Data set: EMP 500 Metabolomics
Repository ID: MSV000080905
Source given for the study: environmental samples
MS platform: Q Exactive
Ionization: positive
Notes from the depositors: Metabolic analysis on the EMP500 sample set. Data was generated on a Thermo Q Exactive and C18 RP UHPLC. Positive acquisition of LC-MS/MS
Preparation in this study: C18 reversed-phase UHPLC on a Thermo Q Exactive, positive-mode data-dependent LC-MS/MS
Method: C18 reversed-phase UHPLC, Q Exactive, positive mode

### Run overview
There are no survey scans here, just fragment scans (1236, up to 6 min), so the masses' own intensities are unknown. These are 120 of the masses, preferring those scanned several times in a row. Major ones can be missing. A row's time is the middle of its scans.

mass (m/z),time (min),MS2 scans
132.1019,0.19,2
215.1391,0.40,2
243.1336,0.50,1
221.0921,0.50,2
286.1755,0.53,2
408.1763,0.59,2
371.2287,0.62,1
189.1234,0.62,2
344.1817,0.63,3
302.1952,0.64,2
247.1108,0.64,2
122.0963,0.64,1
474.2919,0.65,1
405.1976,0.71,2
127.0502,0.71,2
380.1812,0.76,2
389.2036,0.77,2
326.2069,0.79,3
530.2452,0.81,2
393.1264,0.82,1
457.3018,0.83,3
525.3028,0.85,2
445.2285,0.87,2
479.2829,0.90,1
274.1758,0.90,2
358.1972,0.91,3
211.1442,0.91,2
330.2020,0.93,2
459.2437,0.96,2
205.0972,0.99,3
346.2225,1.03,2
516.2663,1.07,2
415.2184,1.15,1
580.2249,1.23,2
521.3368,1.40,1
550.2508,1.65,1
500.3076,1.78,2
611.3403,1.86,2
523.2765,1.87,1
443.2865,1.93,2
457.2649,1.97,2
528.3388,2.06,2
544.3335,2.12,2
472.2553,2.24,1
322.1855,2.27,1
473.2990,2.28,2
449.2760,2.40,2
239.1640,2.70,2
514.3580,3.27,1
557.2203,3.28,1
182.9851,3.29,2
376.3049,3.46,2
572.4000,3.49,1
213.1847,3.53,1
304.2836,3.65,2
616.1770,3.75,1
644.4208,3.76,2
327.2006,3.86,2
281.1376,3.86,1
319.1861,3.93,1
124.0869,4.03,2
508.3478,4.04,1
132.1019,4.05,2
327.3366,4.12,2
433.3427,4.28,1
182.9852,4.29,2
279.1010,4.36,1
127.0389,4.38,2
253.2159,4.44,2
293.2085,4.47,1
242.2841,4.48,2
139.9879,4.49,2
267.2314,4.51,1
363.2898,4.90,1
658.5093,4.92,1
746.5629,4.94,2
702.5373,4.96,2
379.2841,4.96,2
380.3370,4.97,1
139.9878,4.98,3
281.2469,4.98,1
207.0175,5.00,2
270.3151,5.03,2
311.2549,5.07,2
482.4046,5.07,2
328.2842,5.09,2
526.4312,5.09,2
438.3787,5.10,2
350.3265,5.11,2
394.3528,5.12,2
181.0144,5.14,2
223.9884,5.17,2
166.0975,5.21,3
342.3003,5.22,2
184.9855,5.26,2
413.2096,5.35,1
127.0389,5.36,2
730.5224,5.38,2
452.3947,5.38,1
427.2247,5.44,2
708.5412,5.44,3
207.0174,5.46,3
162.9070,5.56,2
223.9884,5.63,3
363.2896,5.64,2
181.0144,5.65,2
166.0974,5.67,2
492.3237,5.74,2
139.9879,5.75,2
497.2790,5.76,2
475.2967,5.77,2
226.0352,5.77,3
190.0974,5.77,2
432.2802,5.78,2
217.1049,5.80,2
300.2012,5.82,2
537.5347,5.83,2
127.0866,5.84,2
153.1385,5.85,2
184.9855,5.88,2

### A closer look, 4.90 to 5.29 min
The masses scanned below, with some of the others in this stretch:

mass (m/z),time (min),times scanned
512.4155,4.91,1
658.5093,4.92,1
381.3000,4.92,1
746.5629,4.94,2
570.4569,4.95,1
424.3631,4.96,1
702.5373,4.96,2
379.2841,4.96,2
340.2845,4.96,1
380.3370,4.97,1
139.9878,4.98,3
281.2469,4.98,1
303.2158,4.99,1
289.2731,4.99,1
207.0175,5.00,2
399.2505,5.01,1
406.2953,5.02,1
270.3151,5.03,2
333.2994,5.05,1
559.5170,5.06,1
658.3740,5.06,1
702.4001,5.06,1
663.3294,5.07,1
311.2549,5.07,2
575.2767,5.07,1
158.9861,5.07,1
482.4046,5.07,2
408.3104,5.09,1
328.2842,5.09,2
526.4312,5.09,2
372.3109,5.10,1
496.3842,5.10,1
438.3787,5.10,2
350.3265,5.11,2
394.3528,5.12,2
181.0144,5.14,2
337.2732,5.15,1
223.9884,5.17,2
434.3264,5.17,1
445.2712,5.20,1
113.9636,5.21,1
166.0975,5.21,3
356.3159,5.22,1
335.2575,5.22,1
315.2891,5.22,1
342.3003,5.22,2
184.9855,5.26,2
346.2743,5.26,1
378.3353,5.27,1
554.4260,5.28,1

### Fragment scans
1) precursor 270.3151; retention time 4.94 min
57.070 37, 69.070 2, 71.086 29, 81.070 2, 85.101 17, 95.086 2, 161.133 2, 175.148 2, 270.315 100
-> Ion formula C18H40N+; adduct and structure open. Estimated probability 1.00. Class: Organonitrogen compounds.
Annotated peaks:
270.315: C18H40N+ (precursor)
85.101: C6H13+ (C12H27N lost)
71.086: C5H11+ (C13H29N lost)
69.070: C5H9+
57.070: C4H9+

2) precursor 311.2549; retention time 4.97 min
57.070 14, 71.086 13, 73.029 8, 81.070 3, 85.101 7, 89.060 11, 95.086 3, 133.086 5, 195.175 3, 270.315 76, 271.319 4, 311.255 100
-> Best ion formula, uncertain: C17H36NaO3+.

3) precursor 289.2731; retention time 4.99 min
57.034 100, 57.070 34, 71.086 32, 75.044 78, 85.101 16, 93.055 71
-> Tentatively the lipid MG O-14:0 (C17H36O3, [M+H]+). Estimated probability 0.59.
Annotated peaks:
93.055: C3H9O3+ (C14H28 lost)
85.101: C6H13+
75.044: C3H7O2+
71.086: C5H11+
57.070: C4H9+
57.034: C3H5O+

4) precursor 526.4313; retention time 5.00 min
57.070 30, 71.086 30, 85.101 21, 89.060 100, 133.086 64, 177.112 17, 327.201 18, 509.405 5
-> [M+NH4]+ of C27H56O8; a weak lead is CCCCCCCCCCCCCOCCOCCOCCOCCOCCOCCOCCO or something close to it. Estimated probability 0.69. Class: Organooxygen compounds.
Annotated peaks:
509.405: C27H57O8+ (NH3 lost)
327.201: C14H31O8+ (C13H29N lost)
85.101: C6H13+
71.086: C5H11+
57.070: C4H9+

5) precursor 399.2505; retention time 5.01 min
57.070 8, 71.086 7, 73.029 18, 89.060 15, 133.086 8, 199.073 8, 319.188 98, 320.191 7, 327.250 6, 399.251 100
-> Best ion formula, uncertain: C25H35O4+. This scan alone may not settle the call.

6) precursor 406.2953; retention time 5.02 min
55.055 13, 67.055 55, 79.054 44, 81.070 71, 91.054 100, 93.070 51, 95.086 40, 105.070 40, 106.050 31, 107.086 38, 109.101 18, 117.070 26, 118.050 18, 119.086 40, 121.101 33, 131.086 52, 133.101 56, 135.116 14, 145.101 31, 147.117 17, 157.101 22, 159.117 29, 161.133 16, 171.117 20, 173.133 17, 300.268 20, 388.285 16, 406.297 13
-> Ion formula C24H40NO4+; adduct and structure open. Estimated probability 1.00.
Annotated peaks:
406.297: C24H40NO4+ (precursor)
388.285: C24H38NO3+ (H2O lost)
300.268: C21H34N+ (C3H6O4 lost)
173.133: C13H17+
171.117: C13H15+
161.133: C12H17+
159.117: C12H15+
157.101: C12H13+
147.117: C11H15+
145.101: C11H13+
135.116: C10H15+
133.101: C10H13+
131.086: C10H11+
121.101: C9H13+
119.086: C9H11+
117.070: C9H9+
109.101: C8H13+
107.086: C8H11+
105.070: C8H9+
95.086: C7H11+
93.070: C7H9+
91.054: C7H7+
81.070: C6H9+
79.054: C6H7+
67.055: C5H7+
55.055: C4H7+

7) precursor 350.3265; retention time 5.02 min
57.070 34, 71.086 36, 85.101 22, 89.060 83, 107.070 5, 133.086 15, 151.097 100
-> [M+NH4]+ of C19H40O4; a weak lead is 2-[2-(2-tridecoxyethoxy)ethoxy]ethanol, CCCCCCCCCCCCCOCCOCCOCCO or something close to it. Estimated probability 0.59. Class: Organooxygen compounds.
Annotated peaks:
151.097: C6H15O4+ (C13H29N lost)
107.070: C4H11O3+
85.101: C6H13+
71.086: C5H11+
57.070: C4H9+

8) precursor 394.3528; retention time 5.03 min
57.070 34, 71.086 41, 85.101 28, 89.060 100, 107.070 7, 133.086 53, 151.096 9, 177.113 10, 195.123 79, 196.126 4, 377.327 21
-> C21H48NO5+; most likely C21H44O5 as [M+NH4]+. No structure assigned. Estimated probability 0.99. Class: Organooxygen compounds.
Annotated peaks:
377.327: C21H45O5+ (NH3 lost)
195.123: C8H19O5+ (C13H29N lost)
151.096: C6H15O4+
107.070: C4H11O3+
85.101: C6H13+
71.086: C5H11+
57.070: C4H9+

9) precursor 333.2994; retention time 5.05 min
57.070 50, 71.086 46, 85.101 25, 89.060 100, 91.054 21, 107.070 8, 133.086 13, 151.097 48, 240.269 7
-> Comes out with scan 7, and the two masses fit one molecule, C19H40O4, as [M+NH4]+ there and [M+H]+ here. [M+H]+ of C19H40O4; a weak lead is 2-[2-(2-tridecoxyethoxy)ethoxy]ethanol, CCCCCCCCCCCCCOCCOCCOCCO or something close to it. Estimated probability 0.63. Class: Organooxygen compounds.
Annotated peaks:
151.097: C6H15O4+ (C13H26 lost)
107.070: C4H11O3+
91.054: C7H7+
85.101: C6H13+
71.086: C5H11+
57.070: C4H9+

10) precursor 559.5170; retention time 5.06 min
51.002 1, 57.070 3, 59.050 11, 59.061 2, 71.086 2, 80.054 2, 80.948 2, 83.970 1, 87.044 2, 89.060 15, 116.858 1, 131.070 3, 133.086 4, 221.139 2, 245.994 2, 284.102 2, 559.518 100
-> Reads as inorganic or metal-containing ion. This scan alone may not settle the call. Estimated probability 0.77.

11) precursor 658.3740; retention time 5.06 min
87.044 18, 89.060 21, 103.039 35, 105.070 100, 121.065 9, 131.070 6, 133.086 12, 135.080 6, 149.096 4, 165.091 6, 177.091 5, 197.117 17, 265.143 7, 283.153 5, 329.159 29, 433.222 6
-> Low-mass fragments fit 135.080 C9H11O+, 131.070 C6H11O3+, 105.070 C8H9+, 103.039 C4H7O3+, 89.060 C4H9O2+, 87.044 C4H7O2+. Commonly read as 89.060 (polyethylene glycol unit), though other structures fit.

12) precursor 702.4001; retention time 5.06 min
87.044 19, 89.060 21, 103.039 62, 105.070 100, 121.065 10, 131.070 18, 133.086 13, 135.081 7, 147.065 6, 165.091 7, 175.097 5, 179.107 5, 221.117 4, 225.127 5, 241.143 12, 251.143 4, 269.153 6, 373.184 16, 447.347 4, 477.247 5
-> Low-mass fragments fit 135.081 C9H11O+, 133.086 C6H13O3+, 131.070 C6H11O3+, 121.065 C8H9O+, 105.070 C8H9+, 103.039 C4H7O3+, 89.060 C4H9O2+, 87.044 C4H7O2+. Commonly read as 89.060 (polyethylene glycol unit), though other structures fit.

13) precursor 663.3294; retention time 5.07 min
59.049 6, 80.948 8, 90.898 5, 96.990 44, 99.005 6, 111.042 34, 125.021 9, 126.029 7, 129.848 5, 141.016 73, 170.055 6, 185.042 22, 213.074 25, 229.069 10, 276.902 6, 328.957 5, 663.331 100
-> Low-mass fragments fit 59.049 C3H7O+. Candidate ion formulas, none certain: C40H48NaO7+, score 0.09.

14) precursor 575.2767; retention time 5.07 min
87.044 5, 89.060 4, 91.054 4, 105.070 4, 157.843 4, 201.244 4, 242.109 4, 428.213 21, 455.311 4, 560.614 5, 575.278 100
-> Low-mass fragments fit 105.070 C8H9+, 91.054 C7H7+, 89.060 C4H9O2+, 87.044 C4H7O2+. Commonly read as 91.054 (benzyl or tropylium), 89.060 (polyethylene glycol unit), though other structures fit.

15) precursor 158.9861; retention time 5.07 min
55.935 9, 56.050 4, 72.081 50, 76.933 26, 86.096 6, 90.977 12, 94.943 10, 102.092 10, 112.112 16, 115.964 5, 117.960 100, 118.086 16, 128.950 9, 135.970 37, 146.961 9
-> Reads as inorganic or metal-containing ion. This scan alone may not settle the call. Estimated probability 0.78.

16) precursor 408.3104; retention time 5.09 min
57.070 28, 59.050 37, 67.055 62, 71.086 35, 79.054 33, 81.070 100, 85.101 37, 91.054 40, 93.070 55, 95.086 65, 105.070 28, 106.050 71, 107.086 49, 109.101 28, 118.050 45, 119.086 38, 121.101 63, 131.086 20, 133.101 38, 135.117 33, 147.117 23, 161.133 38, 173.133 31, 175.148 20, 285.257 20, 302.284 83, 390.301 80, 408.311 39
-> [M+H]+ of C24H41NO4; a weak lead is CC(NC(CO)C(=O)O)C1CCC2C3CCC4CC(O)CCC4(C)C3CCC12C or something close to it. Estimated probability 0.51.
Candidates for C24H41NO4 [M+H]+, with the chance of each:
CC(NC(CO)C(=O)O)C1CCC2C3CCC4CC(O)CCC4(C)C3CCC12C, p=0.21
none of these, p=0.79
Annotated peaks:
408.311: C24H42NO4+ (precursor)
390.301: C24H40NO3+ (H2O lost)
302.284: C21H36N+ (C3H6O4 lost)
285.257: C21H33+ (C3H9NO4 lost)
175.148: C13H19+
173.133: C13H17+
161.133: C12H17+
147.117: C11H15+
135.117: C10H15+
133.101: C10H13+
131.086: C10H11+
121.101: C9H13+
119.086: C9H11+
118.050: C4H8NO3+
109.101: C8H13+
107.086: C8H11+
106.050: C3H8NO3+
105.070: C8H9+
95.086: C7H11+
93.070: C7H9+
91.054: C7H7+
85.101: C6H13+
81.070: C6H9+
79.054: C6H7+
71.086: C5H11+
67.055: C5H7+
59.050: C3H7O+
57.070: C4H9+

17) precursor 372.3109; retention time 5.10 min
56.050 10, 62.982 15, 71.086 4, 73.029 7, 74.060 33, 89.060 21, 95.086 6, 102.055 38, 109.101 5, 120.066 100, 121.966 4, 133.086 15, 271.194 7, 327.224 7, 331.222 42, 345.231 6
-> Ion formula C21H42NO4+; adduct and structure open. Estimated probability 1.00. Class: Carboxylic acids and derivatives.
Annotated peaks:
120.066: C4H10NO3+
109.101: C8H13+
102.055: C4H8NO2+
95.086: C7H11+
74.060: C3H8NO+
73.029: C3H5O2+
71.086: C5H11+
56.050: C3H6N+

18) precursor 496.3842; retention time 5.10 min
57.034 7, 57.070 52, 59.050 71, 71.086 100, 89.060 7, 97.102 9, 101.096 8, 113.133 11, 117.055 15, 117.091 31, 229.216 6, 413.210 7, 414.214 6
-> Best ion formula, uncertain: C25H54NO8+. This scan alone may not settle the call. Estimated probability 0.58.
Candidates for C25H50O8 [M+NH4]+, with the chance of each:
CCCCCCCCCCCCOCCOCCOCCOCCOCCOCCOC=O (in silico), p=0.10
none of these, p=0.90
Annotated peaks:
229.216: C14H29O2+
117.091: C6H13O2+
117.055: C5H9O3+
113.133: C8H17+
101.096: C6H13O+
97.102: C7H13+
89.060: C4H9O2+
71.086: C5H11+
59.050: C3H7O+
57.070: C4H9+
57.034: C3H5O+

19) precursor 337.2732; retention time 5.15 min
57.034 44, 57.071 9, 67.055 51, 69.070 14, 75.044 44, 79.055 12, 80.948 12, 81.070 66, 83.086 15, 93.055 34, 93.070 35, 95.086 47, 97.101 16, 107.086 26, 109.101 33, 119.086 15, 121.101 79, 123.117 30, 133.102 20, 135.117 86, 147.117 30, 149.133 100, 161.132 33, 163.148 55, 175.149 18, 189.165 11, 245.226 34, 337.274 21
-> Ion formula C21H37O3+; adduct and structure open. Estimated probability 1.00.
Annotated peaks:
337.274: C21H37O3+ (precursor)
245.226: C18H29+ (C3H8O3 lost)
189.165: C14H21+ (C7H16O3 lost)
175.149: C13H19+ (C8H18O3 lost)
163.148: C12H19+ (C9H18O3 lost)
161.132: C12H17+ (C9H20O3 lost)
149.133: C11H17+ (C10H20O3 lost)
147.117: C11H15+ (C10H22O3 lost)
135.117: C10H15+
133.102: C10H13+
123.117: C9H15+
121.101: C9H13+
119.086: C9H11+
109.101: C8H13+
107.086: C8H11+
97.101: C7H13+
95.086: C7H11+
93.070: C7H9+
93.055: C3H9O3+
83.086: C6H11+
81.070: C6H9+
79.055: C6H7+
75.044: C3H7O2+
69.070: C5H9+
67.055: C5H7+
57.071: C4H9+
57.034: C3H5O+

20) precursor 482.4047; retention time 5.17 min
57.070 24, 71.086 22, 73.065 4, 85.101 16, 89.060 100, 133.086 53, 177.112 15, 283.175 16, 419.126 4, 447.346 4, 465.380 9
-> C25H56NO7+; most likely C25H52O7 as [M+NH4]+. No structure assigned. Estimated probability 0.99. Class: Organooxygen compounds.
Annotated peaks:
465.380: C25H53O7+ (NH3 lost)
283.175: C12H27O7+ (C13H29N lost)
85.101: C6H13+
73.065: C4H9O+
71.086: C5H11+
57.070: C4H9+

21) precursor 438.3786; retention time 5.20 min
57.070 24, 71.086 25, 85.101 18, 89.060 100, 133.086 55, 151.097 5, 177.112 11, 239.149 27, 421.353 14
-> C23H52NO6+; most likely C23H48O6 as [M+NH4]+. No structure assigned. Estimated probability 0.99.
Annotated peaks:
421.353: C23H49O6+ (NH3 lost)
239.149: C10H23O6+ (C13H29N lost)
151.097: C6H15O4+
85.101: C6H13+
71.086: C5H11+
57.070: C4H9+

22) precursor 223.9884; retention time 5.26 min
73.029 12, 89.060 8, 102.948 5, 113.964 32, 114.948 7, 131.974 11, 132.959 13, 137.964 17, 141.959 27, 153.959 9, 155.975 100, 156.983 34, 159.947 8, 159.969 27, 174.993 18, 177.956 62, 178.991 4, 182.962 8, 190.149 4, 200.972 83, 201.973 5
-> Reads as inorganic or metal-containing ion. Estimated probability 0.80.

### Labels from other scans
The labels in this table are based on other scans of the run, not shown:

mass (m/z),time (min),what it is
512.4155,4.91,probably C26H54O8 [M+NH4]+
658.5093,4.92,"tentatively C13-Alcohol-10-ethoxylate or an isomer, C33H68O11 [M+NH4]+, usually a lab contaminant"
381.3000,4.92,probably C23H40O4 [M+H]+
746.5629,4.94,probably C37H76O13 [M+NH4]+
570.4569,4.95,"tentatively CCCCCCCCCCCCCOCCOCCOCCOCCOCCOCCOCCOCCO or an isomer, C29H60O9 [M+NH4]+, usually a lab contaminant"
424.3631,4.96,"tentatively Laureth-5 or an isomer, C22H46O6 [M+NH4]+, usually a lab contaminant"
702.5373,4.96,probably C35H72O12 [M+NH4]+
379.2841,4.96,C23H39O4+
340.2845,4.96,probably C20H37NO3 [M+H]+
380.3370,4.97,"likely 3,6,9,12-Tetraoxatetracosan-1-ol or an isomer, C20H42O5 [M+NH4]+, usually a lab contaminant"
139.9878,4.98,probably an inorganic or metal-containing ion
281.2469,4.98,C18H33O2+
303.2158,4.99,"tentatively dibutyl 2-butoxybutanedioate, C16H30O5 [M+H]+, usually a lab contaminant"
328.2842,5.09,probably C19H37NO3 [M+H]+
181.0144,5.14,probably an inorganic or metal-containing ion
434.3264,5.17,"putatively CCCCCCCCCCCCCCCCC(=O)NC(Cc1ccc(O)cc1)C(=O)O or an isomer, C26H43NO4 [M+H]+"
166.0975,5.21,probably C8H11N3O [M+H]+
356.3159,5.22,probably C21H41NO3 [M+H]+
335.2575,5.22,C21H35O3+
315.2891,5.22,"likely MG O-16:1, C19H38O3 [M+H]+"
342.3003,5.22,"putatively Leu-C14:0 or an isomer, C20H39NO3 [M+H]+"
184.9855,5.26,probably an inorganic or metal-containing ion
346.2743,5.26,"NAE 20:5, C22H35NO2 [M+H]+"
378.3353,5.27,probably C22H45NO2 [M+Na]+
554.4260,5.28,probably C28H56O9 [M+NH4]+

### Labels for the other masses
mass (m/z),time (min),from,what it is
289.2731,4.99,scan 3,"tentatively MG O-14:0, C17H36O3 [M+H]+"
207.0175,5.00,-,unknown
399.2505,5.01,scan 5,tentatively C25H35O4+
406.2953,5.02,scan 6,C24H40NO4+
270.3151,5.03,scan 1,C18H40N+
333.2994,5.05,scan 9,"tentatively 2-[2-(2-tridecoxyethoxy)ethoxy]ethanol or an isomer, C19H40O4 [M+H]+, usually a lab contaminant"
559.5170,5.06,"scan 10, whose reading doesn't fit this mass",unknown
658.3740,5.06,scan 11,unknown
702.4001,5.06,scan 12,unknown
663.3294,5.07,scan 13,unknown
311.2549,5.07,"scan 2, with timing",probably [M+Na]+ of the molecule that gives 289.2731 (tentatively MG O-14:0)
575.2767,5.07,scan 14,unknown
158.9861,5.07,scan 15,probably an inorganic or metal-containing ion
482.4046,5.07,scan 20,"probably C25H52O7 [M+NH4]+, in a PEG-type series, so probably a contaminant"
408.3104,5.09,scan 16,"tentatively CC(NC(CO)C(=O)O)C1CCC2C3CCC4CC(O)CCC4(C)C3CCC12C or an isomer, C24H41NO4 [M+H]+"
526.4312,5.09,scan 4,"tentatively CCCCCCCCCCCCCOCCOCCOCCOCCOCCOCCOCCO or an isomer, C27H56O8 [M+NH4]+, usually a lab contaminant"
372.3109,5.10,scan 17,C21H42NO4+
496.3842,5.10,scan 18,tentatively C25H54NO8+
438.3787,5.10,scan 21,"probably C23H48O6 [M+NH4]+, in a PEG-type series, so probably a contaminant"
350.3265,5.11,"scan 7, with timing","probably [M+NH4]+ of the molecule that gives 333.2994 (tentatively 2-[2-(2-tridecoxyethoxy)ethoxy]ethanol or an isomer), usually a lab contaminant"
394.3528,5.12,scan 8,"probably C21H44O5 [M+NH4]+, in a PEG-type series, so probably a contaminant"
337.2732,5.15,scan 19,C21H37O3+
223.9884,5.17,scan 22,probably an inorganic or metal-containing ion
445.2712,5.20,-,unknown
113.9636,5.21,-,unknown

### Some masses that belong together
- At 4.99 min, 2 masses probably come from one molecule, tentatively MG O-14:0 (C17H36O3): 289.2731 [M+H]+ and 311.2549 [M+Na]+.
- At 5.05 min, 2 masses probably come from one molecule, tentatively 2-[2-(2-tridecoxyethoxy)ethoxy]ethanol or an isomer (C19H40O4), usually a lab contaminant: 333.2994 [M+H]+ and 350.3265 [M+NH4]+.